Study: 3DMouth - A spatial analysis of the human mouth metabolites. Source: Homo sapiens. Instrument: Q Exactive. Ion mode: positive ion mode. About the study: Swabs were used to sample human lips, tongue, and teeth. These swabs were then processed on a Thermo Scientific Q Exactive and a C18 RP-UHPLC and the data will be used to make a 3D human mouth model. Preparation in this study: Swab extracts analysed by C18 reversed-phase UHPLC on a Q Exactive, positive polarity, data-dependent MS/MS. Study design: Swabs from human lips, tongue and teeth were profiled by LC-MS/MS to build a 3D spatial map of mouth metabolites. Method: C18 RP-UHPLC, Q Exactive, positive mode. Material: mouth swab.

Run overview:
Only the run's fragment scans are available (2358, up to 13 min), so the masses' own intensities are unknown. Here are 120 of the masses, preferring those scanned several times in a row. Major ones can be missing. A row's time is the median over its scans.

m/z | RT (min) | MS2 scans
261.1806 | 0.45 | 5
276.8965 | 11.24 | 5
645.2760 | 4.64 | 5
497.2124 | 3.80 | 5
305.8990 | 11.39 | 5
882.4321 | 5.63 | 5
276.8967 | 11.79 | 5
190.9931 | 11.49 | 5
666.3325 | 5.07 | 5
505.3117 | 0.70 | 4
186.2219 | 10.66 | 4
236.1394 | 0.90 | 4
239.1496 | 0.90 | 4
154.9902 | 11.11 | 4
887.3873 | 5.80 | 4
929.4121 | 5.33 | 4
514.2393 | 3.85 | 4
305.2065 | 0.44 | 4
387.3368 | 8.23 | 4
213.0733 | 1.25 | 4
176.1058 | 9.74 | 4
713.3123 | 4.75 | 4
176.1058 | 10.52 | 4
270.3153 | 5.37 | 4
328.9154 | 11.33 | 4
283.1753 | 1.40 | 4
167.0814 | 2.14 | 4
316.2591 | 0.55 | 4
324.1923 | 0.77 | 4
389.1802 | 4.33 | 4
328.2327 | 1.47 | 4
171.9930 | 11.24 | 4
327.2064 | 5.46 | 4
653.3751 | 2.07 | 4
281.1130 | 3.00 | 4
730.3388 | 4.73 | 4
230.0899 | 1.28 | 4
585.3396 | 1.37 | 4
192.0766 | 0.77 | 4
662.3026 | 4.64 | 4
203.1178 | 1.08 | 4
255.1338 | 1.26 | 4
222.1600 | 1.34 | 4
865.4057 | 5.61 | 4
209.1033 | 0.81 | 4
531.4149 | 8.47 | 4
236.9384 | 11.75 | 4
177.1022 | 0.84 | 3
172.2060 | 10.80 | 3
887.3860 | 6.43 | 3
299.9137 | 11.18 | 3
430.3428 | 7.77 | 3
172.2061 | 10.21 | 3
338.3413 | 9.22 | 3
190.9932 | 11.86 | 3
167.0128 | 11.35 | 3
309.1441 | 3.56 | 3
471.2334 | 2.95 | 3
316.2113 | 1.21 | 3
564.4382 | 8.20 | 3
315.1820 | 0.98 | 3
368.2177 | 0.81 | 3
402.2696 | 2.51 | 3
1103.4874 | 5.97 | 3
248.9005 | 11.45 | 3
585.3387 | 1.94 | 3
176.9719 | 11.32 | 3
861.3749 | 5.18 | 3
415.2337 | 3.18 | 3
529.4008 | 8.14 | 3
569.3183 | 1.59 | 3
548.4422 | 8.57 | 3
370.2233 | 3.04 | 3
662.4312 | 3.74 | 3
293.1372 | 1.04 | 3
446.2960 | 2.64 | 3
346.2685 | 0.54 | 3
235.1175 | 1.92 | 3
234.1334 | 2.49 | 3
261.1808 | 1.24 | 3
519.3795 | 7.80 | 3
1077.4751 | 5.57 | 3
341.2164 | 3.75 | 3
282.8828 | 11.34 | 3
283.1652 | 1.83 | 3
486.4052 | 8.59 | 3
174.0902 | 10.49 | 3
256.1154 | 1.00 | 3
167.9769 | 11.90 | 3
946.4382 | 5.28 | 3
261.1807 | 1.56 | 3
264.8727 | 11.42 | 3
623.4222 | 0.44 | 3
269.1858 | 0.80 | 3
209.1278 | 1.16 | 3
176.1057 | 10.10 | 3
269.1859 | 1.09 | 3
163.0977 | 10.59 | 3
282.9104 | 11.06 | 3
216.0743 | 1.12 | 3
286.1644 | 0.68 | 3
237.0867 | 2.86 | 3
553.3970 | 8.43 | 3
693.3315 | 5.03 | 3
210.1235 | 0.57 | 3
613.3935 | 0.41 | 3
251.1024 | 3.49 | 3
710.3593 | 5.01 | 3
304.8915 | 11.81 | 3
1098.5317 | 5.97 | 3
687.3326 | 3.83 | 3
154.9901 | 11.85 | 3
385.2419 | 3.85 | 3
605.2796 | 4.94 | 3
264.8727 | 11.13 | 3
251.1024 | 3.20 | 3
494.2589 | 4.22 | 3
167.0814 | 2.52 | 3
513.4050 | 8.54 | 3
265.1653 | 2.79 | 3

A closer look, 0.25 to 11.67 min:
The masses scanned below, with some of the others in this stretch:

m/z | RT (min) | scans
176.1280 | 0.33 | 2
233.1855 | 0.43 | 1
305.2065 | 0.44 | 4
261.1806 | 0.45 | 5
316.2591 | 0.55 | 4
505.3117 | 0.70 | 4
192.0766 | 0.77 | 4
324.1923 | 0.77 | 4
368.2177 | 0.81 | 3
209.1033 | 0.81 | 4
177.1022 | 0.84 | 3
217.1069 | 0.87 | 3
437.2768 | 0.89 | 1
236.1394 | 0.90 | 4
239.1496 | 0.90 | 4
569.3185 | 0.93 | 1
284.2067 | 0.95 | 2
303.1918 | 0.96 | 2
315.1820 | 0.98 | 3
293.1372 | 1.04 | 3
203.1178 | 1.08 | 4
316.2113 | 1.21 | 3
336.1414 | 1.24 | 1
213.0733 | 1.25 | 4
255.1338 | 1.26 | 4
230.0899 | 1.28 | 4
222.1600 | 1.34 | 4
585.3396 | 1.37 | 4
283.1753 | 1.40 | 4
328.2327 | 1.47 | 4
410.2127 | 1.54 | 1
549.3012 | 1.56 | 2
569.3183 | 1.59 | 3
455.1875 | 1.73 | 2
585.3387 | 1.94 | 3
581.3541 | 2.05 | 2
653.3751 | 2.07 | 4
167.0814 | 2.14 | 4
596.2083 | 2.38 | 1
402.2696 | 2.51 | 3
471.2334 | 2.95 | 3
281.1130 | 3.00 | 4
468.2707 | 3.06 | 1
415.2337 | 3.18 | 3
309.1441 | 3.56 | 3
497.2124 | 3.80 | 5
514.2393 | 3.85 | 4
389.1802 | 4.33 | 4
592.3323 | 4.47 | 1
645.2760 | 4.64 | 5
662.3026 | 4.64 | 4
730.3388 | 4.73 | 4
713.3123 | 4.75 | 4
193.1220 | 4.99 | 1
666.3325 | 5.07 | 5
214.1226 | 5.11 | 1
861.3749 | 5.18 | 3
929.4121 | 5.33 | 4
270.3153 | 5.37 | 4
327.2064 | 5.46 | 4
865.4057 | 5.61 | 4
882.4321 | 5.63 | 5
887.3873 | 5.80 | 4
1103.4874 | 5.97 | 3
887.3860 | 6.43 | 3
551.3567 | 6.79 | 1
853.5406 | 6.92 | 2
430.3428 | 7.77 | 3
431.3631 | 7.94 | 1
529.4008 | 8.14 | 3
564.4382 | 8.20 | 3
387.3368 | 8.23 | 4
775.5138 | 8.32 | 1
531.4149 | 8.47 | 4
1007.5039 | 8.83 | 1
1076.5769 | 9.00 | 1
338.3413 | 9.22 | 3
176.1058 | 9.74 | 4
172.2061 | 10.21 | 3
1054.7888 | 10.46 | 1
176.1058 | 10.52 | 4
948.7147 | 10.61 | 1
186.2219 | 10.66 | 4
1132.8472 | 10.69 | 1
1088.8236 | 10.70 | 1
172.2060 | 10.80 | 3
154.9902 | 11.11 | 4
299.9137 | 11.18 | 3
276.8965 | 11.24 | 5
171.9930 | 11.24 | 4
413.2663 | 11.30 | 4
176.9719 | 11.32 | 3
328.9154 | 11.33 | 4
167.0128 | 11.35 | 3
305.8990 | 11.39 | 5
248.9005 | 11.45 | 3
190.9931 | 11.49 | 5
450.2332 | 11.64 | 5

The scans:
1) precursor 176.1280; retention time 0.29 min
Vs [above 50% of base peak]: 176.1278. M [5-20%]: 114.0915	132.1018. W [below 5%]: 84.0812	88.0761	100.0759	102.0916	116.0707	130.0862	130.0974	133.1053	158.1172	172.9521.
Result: Ion formula C8H18NO3+; adduct and structure open.
Assigned peaks:
- 176.1278 = precursor
- 158.1172 = C8H16NO2+ (loss of H2O)
- 132.1018 = C6H14NO2+ (loss of C2H4O)
- 130.0862 = C6H12NO2+ (loss of C2H6O)
- 116.0707 = C5H10NO2+ (loss of C3H8O)
- 114.0915 = C6H12NO+ (loss of C2H6O2)
- 102.0916 = C5H12NO+ (loss of C3H6O2)
- 100.0759 = C5H10NO+ (loss of C3H8O2)
- 88.0761 = C4H10NO+ (loss of C4H8O2)
- 84.0812 = C5H10N+ (loss of C3H8O3)

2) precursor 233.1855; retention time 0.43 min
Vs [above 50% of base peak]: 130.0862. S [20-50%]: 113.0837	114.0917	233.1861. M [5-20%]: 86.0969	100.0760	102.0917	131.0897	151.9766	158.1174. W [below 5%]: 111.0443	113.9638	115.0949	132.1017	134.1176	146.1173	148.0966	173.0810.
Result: Tentative composition C11H25N2O3+.
Assigned peaks:
- 233.1861 = precursor
- 158.1174 = C8H16NO2+ (loss of C3H9NO)
- 132.1017 = C6H14NO2+
- 130.0862 = C6H12NO2+
- 114.0917 = C6H12NO+
- 102.0917 = C5H12NO+
- 100.0760 = C5H10NO+
- 86.0969 = C5H12N+

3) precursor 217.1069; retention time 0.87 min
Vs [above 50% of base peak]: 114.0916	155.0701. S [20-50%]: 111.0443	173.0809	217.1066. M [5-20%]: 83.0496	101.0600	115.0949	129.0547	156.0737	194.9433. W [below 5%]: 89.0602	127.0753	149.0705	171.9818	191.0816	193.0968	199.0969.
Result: Tentative composition C10H17O5+.
Assigned peaks:
- 217.1066 = precursor
- 199.0969 = C10H15O4+ (loss of H2O)
- 173.0809 = C8H13O4+ (loss of C2H4O)
- 129.0547 = C6H9O3+ (loss of C4H8O2)
- 111.0443 = C6H7O2+
- 101.0600 = C5H9O2+
- 89.0602 = C4H9O2+
- 83.0496 = C5H7O+

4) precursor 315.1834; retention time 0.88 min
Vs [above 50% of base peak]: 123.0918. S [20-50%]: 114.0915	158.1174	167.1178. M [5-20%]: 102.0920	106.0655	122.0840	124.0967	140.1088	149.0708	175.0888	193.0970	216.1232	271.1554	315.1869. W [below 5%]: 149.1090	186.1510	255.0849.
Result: Tentative composition C16H27O6+. This spectrum alone may not be enough to confirm it. Some main peaks are unassigned, so the spectrum may be mixed.

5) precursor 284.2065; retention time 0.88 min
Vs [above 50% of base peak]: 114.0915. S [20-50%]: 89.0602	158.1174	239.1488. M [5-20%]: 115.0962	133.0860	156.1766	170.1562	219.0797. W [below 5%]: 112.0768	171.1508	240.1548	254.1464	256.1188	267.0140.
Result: Tentative composition C12H30NO6+. This scan alone may not settle the call.
Assigned peaks:
- 239.1488 = C10H23O6+ (loss of C2H7N)
- 170.1562 = C10H20NO+
- 156.1766 = C10H22N+
- 133.0860 = C6H13O3+
- 89.0602 = C4H9O2+

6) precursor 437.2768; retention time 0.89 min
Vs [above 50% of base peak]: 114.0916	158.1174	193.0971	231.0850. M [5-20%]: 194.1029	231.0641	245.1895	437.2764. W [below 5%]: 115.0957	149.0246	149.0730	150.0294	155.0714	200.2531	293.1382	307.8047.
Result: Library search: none. Tentative formulas, best first: C22H37N4O5+, score 0.10.

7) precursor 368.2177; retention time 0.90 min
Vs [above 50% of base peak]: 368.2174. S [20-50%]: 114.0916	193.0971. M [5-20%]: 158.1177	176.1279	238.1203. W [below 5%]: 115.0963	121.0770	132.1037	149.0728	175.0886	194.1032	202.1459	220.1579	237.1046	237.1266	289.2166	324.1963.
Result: Tentative composition C18H30N3O5+.
Assigned peaks:
- 368.2174 = precursor
- 324.1963 = C16H26N3O4+ (loss of C2H4O)
- 238.1203 = C11H16N3O3+
- 202.1459 = C10H20NO3+
- 193.0971 = C10H13N2O2+
- 176.1279 = C8H18NO3+
- 158.1177 = C8H16NO2+
- 149.0728 = C8H9N2O+
- 132.1037 = C6H14NO2+
- 114.0916 = C6H12NO+

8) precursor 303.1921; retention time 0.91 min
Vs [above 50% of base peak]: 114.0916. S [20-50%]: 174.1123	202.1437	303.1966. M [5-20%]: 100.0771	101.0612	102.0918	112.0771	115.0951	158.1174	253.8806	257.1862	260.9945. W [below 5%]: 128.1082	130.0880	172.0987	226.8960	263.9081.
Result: Ion C14H27N2O5+, likely [M+H]+ of C14H26N2O5; structure open.
Assigned peaks:
- 257.1862 = C13H25N2O3+ (loss of CH2O2)
- 202.1437 = C10H20NO3+
- 174.1123 = C8H16NO3+
- 158.1174 = C8H16NO2+
- 130.0880 = C6H12NO2+
- 114.0916 = C6H12NO+
- 112.0771 = C6H10NO+
- 102.0918 = C5H12NO+
- 101.0612 = C5H9O2+
- 100.0771 = C5H10NO+

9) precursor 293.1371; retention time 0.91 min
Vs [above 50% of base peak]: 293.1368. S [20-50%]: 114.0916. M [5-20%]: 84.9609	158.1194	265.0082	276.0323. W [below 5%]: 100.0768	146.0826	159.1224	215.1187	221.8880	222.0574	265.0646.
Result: Tentative composition C12H17N6O3+. This ion alone may not settle the call.

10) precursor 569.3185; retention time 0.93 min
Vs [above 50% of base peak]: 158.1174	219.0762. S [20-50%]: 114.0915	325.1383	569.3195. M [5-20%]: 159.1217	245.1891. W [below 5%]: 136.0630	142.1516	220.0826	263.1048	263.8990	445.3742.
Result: Tentative composition C27H45N4O9+.
Assigned peaks:
- 569.3195 = precursor
- 219.0762 = C11H11N2O3+
- 158.1174 = C8H16NO2+
- 114.0915 = C6H12NO+

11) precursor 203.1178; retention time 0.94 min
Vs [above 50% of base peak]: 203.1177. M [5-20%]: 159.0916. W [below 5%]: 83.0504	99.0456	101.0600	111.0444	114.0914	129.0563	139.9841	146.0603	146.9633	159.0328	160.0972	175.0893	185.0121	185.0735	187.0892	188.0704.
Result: Tentative composition C12H15N2O+. This scan alone may not settle the call.
Assigned peaks:
- 203.1177 = precursor
- 187.0892 = C11H11N2O+ (loss of CH4)
- 159.0916 = C10H11N2+ (loss of C2H4O)
- 146.0603 = C9H8NO+ (loss of C3H7N)
- 114.0914 = C6H12NO+ (loss of C6H3N)
- 83.0504 = C5H7O+

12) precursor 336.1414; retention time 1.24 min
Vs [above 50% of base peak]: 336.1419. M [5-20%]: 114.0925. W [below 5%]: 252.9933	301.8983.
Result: Tentative composition C16H19N5NaO2+. This scan alone may not settle the call.

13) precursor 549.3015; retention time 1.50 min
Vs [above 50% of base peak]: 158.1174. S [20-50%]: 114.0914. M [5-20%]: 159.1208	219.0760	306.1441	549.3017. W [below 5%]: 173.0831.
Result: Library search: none. Tentative formulas, best first: C29H45N2O6S+, score 0.18.

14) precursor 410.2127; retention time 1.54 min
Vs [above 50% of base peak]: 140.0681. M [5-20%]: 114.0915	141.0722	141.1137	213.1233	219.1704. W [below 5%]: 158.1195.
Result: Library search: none. Tentative formulas, best first: C20H32N3O4S+, score 0.12.

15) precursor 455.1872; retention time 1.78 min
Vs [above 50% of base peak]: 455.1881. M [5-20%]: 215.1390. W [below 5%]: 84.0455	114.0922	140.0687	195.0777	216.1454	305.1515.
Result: Tentatively 1,4,7,14,17,20-hexaoxacyclohexacosane-8,13,21,26-tetrone, O=C1CCCCC(=O)OCCOCCOC(=O)CCCCC(=O)OCCOCCO1 (C20H32O10, [M+Na]+). Class: Carboxylic acids and derivatives. This ion alone may not settle the call.
Assigned peaks:
- 455.1881 = precursor
- 215.1390 = C13H20NaO+

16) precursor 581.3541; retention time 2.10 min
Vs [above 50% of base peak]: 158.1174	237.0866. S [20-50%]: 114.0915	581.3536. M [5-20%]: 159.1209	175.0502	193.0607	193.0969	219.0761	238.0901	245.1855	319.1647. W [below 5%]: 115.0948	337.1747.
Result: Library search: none. Tentative formulas, best first: C27H53N2O9S+, score 0.10.

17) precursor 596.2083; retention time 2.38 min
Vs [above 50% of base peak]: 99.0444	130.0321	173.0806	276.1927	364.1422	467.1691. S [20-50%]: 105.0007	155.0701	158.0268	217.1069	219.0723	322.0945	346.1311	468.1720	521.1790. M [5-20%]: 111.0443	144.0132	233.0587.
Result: Ion C23H38N3O13S+, likely [M+H]+ of C23H37N3O13S; structure open.
Assigned peaks:
- 521.1790 = C21H33N2O11S+ (loss of C2H5NO2)
- 467.1691 = C18H31N2O10S+
- 276.1927 = C12H26N3O4+
- 173.0806 = C8H13O4+
- 158.0268 = C6H8NO2S+
- 130.0321 = C5H8NOS+
- 111.0443 = C6H7O2+
- 105.0007 = C3H5O2S+
- 99.0444 = C5H7O2+
Candidates for C23H37N3O13S [M+H]+, with the chance of each:
- 0.10 NC(CCC(=O)NC(CSCCC(=O)OCCOCCOC(=O)CCCCC(=O)O)C(=O)NCC(=O)O)C(=O)O (in silico)
- 0.90 something else

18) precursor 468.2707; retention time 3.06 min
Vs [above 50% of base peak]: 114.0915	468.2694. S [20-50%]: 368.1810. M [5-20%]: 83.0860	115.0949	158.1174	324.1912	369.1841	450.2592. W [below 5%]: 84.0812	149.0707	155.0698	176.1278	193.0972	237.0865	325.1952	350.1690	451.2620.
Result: Ion C23H38N3O7+, likely [M+H]+ of C23H37N3O7; structure open.
Assigned peaks:
- 468.2694 = precursor
- 450.2592 = C23H36N3O6+ (loss of H2O)
- 368.1810 = C17H26N3O6+
- 324.1912 = C16H26N3O4+
- 158.1174 = C8H16NO2+
- 114.0915 = C6H12NO+
- 83.0860 = C6H11+

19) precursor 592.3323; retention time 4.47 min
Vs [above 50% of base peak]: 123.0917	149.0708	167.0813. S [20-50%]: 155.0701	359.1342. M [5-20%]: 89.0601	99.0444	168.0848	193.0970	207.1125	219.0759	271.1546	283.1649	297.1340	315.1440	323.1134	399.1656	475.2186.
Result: Ion C29H46N5O8+, likely [M+NH4]+ of C29H42N4O8; structure open.
Assigned peaks:
- 475.2186 = C23H31N4O7+
- 359.1342 = C17H19N4O5+
- 219.0759 = C11H11N2O3+
- 207.1125 = C11H15N2O2+
- 193.0970 = C10H13N2O2+
- 167.0813 = C8H11N2O2+
- 149.0708 = C8H9N2O+
- 123.0917 = C7H11N2+
- 99.0444 = C5H7O2+

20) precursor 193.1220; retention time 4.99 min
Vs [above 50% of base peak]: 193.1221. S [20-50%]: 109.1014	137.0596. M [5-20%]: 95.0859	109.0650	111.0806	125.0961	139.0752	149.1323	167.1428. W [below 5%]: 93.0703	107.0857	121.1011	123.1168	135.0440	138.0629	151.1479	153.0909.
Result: Ion formula C12H17O2+; adduct and structure open.
Assigned peaks:
- 193.1221 = precursor
- 153.0909 = C9H13O2+ (loss of C3H4)
- 149.1323 = C11H17+ (loss of CO2)
- 139.0752 = C8H11O2+ (loss of C4H6)
- 137.0596 = C8H9O2+ (loss of C4H8)
- 135.0440 = C8H7O2+ (loss of C4H10)
- 125.0961 = C8H13O+ (loss of C4H4O)
- 123.1168 = C9H15+ (loss of C3H2O2)
- 121.1011 = C9H13+ (loss of C3H4O2)
- 111.0806 = C7H11O+ (loss of C5H6O)
- 109.1014 = C8H13+ (loss of C4H4O2)
- 109.0650 = C7H9O+ (loss of C5H8O)
- 107.0857 = C8H11+ (loss of C4H6O2)
- 95.0859 = C7H11+ (loss of C5H6O2)
- 93.0703 = C7H9+

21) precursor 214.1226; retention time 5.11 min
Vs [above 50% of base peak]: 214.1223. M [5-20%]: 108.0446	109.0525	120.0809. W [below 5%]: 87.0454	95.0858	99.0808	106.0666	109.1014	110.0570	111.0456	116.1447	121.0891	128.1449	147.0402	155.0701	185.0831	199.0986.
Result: Ion C14H16NO+, likely [M+H]+ of C14H15NO; structure open.
Assigned peaks:
- 214.1223 = precursor
- 120.0809 = C8H10N+ (loss of C6H6O)
- 109.1014 = C8H13+
- 108.0446 = C6H6NO+
- 106.0666 = C7H8N+
- 99.0808 = C6H11O+
- 95.0858 = C7H11+
Candidates for C14H15NO [M+H]+, with the chance of each:
- 0.13 4-(2-ethylanilino)phenol, CCc1ccccc1Nc1ccc(O)cc1
- 0.11 4-(4-ethylanilino)phenol, CCc1ccc(Nc2ccc(O)cc2)cc1
- 0.76 something else

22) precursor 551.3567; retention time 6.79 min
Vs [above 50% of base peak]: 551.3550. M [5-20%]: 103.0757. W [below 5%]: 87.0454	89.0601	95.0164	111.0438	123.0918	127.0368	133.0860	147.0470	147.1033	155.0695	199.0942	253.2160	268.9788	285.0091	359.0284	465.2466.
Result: Ion C29H52NaO8+, likely [M+Na]+ of C29H52O8; structure open.
Assigned peaks:
- 551.3550 = precursor
- 465.2466 = C23H38NaO8+ (loss of C6H14)
- 199.0942 = C8H16NaO4+
- 147.1033 = C7H15O3+
- 127.0368 = C4H8NaO3+
- 103.0757 = C5H11O2+
- 87.0454 = C4H7O2+

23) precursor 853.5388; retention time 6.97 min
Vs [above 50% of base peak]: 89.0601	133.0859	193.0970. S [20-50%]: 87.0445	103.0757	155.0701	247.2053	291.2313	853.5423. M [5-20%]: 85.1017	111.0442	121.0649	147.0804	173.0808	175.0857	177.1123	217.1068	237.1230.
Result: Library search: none. Formula: undetermined. By mass alone: 89.0601 C4H9O2+, 87.0445 C4H7O2+, 85.1017 C6H13+.

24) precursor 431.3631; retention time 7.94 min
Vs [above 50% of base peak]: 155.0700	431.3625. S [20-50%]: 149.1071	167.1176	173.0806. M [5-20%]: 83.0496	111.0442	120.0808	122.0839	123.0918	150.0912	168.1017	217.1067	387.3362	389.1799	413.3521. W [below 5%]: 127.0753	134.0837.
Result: Ion C27H47N2O2+, likely [M+H]+ of C27H46N2O2; structure open.

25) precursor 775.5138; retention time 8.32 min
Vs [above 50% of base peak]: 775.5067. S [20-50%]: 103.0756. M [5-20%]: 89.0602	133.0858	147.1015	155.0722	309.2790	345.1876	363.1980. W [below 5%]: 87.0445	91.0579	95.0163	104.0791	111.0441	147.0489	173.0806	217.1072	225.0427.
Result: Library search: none. Formula: undetermined. By mass alone: 89.0602 C4H9O2+, 87.0445 C4H7O2+.

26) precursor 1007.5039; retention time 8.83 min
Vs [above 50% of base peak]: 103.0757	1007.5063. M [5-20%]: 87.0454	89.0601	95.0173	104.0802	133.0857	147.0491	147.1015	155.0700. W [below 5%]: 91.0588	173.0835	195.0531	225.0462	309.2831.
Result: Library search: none. Formula: undetermined. By mass alone: 89.0601 C4H9O2+, 87.0454 C4H7O2+.

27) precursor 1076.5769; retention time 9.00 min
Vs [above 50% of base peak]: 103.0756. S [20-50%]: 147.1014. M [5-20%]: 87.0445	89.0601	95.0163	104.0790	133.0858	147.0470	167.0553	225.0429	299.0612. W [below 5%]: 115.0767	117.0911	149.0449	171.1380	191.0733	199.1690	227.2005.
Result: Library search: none. Formula: undetermined. By mass alone: 89.0601 C4H9O2+, 87.0445 C4H7O2+.

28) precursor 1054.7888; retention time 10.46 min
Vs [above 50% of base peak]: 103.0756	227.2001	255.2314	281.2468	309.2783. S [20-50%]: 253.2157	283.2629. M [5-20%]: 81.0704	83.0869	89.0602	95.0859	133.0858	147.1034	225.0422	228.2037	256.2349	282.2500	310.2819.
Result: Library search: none. Formula: undetermined. By mass alone: 89.0602 C4H9O2+, 83.0869 C6H11+.

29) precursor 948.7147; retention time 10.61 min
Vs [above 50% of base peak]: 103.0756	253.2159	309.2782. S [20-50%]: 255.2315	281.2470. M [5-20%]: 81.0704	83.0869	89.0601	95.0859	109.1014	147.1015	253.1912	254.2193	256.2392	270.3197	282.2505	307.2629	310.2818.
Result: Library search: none. Formula: undetermined. By mass alone: 89.0601 C4H9O2+, 83.0869 C6H11+.

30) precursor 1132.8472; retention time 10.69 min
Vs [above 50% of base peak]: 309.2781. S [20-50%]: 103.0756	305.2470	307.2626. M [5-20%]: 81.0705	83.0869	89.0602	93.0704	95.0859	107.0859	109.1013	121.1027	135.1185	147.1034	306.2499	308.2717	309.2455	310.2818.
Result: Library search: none. Formula: undetermined. By mass alone: 135.1185 C10H15+, 121.1027 C9H13+, 89.0602 C4H9O2+, 83.0869 C6H11+.

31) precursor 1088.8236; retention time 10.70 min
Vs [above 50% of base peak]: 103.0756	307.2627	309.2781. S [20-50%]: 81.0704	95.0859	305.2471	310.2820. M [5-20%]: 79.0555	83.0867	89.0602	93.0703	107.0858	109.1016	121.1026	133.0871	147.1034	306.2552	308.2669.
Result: Tentative composition C58H115NNaO15+. This ion alone may not settle the call.
Assigned peaks:
- 147.1034 = C7H15O3+
- 121.1026 = C9H13+
- 109.1016 = C8H13+
- 107.0858 = C8H11+
- 103.0756 = C5H11O2+
- 95.0859 = C7H11+
- 93.0703 = C7H9+
- 83.0867 = C6H11+
- 81.0704 = C6H9+
- 79.0555 = C6H7+

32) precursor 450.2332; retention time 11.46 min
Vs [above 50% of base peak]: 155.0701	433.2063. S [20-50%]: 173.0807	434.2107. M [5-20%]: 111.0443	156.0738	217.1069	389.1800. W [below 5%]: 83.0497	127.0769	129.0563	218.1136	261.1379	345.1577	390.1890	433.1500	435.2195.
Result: [M+NH4]+ of C20H32O10, probably 1,4,7,14,17,20-hexaoxacyclohexacosane-8,13,21,26-tetrone, O=C1CCCCC(=O)OCCOCCOC(=O)CCCCC(=O)OCCOCCO1.
Assigned peaks:
- 433.2063 = C20H33O10+ (loss of NH3)
- 389.1800 = C18H29O9+ (loss of C2H7NO)
- 217.1069 = C10H17O5+
- 173.0807 = C8H13O4+
- 111.0443 = C6H7O2+
- 83.0497 = C5H7O+
Candidates for C20H32O10 [M+NH4]+, with the chance of each:
- 0.74 1,4,7,14,17,20-hexaoxacyclohexacosane-8,13,21,26-tetrone, O=C1CCCCC(=O)OCCOCCOC(=O)CCCCC(=O)OCCOCCO1
- 0.26 something else

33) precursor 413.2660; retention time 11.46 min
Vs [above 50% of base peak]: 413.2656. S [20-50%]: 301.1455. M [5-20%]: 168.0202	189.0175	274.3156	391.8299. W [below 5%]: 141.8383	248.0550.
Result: Ion formula C24H38NaO4+; adduct and structure open. This scan alone may not settle the call.

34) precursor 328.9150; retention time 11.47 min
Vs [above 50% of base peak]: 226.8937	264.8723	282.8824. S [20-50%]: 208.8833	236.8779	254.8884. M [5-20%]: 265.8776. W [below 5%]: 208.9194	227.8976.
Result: Likely inorganic or metal-containing ion.

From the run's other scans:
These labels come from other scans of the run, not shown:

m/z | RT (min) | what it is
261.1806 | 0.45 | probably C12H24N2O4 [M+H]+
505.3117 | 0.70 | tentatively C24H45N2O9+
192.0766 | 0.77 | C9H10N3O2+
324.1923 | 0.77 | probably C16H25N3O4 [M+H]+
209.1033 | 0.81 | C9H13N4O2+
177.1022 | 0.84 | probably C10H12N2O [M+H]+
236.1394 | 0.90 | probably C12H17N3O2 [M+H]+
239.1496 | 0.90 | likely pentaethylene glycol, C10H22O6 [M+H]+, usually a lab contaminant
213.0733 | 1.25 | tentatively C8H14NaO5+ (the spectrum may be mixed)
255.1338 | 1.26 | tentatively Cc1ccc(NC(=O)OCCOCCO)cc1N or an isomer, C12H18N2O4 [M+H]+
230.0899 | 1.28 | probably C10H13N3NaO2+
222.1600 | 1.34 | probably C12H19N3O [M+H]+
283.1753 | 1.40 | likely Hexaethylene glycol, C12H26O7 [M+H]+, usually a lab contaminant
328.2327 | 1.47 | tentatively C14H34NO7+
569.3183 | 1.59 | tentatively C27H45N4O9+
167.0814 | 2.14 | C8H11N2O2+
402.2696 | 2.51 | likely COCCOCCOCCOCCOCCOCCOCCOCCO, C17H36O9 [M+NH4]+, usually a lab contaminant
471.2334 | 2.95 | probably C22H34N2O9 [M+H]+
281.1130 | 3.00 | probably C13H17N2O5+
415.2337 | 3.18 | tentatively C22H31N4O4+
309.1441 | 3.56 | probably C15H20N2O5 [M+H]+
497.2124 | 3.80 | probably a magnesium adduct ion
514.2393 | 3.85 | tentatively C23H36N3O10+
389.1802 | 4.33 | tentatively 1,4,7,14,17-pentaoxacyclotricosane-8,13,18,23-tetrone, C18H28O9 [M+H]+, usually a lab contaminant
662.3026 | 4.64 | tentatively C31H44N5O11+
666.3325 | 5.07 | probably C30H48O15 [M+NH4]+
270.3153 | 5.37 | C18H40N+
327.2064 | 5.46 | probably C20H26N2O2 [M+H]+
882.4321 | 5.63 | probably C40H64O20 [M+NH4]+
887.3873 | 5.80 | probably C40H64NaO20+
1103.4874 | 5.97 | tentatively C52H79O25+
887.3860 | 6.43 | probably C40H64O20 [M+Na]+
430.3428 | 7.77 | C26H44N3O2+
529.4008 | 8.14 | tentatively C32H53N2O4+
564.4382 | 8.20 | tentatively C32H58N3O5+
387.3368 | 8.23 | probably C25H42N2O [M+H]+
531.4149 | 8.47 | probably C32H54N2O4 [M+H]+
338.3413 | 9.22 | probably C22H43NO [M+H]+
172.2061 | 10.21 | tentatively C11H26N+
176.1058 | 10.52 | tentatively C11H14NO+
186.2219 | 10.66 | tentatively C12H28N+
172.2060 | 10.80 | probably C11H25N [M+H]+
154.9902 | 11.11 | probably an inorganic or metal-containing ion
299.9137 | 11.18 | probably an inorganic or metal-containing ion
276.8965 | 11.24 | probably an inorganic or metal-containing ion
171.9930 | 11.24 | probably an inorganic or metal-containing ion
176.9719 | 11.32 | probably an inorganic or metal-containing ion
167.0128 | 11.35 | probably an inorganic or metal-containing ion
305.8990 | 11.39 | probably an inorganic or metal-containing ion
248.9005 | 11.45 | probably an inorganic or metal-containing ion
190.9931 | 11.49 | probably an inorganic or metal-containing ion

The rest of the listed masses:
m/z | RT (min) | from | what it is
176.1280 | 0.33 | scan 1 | C8H18NO3+
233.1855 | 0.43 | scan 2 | tentatively C11H25N2O3+
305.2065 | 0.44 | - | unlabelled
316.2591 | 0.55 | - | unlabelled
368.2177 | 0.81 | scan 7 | tentatively C18H30N3O5+
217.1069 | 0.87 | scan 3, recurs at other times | tentatively C10H17O5+ (perhaps background, or a peak's tail)
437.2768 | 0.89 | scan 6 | unlabelled
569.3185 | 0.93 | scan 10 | tentatively C27H45N4O9+
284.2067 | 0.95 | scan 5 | tentatively C12H30NO6+
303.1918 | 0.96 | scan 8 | probably C14H26N2O5 [M+H]+
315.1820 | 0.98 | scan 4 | tentatively C16H27O6+ (the spectrum may be mixed)
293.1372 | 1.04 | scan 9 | tentatively C12H17N6O3+
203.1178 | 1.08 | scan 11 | tentatively C12H15N2O+
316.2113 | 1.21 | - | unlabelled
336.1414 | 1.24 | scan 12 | tentatively C16H19N5NaO2+
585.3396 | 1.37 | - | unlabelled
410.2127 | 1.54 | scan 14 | unlabelled
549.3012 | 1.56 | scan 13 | unlabelled
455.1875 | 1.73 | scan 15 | tentatively 1,4,7,14,17,20-hexaoxacyclohexacosane-8,13,21,26-tetrone, C20H32O10 [M+Na]+, usually a lab contaminant
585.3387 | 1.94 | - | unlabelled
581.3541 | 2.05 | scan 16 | unlabelled
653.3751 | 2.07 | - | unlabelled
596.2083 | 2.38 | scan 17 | probably C23H37N3O13S [M+H]+
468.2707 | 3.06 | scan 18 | probably C23H37N3O7 [M+H]+
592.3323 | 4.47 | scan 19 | probably C29H42N4O8 [M+NH4]+
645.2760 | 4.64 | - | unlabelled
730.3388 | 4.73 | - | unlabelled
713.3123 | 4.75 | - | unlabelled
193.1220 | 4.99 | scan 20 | C12H17O2+
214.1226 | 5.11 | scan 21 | probably C14H15NO [M+H]+
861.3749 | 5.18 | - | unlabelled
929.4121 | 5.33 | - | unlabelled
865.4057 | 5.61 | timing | probably [M+H]+ of the molecule that gives 882.4321 (C40H64O20)
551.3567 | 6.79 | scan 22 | probably C29H52O8 [M+Na]+
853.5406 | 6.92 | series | probably an ethoxylated polymer, in a series with steps of C2H4O
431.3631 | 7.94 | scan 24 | probably C27H46N2O2 [M+H]+
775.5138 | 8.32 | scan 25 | unlabelled
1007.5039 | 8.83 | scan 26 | unlabelled
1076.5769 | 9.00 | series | probably an ethoxylated polymer, in a series with steps of C2H4O
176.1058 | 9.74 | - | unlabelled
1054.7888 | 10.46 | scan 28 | unlabelled
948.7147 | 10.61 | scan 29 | unlabelled
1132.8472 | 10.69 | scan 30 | unlabelled
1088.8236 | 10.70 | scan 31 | tentatively C58H115NNaO15+
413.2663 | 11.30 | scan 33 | probably C24H38NaO4+
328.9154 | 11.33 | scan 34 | probably an inorganic or metal-containing ion
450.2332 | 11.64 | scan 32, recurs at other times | likely 1,4,7,14,17,20-hexaoxacyclohexacosane-8,13,21,26-tetrone, C20H32O10 [M+NH4]+, usually a lab contaminant (perhaps background, or a peak's tail)

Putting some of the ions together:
- At 5.63 min, 2 masses probably come from one molecule, C40H64O20: 882.4321 [M+NH4]+ and 865.4057 [M+H]+.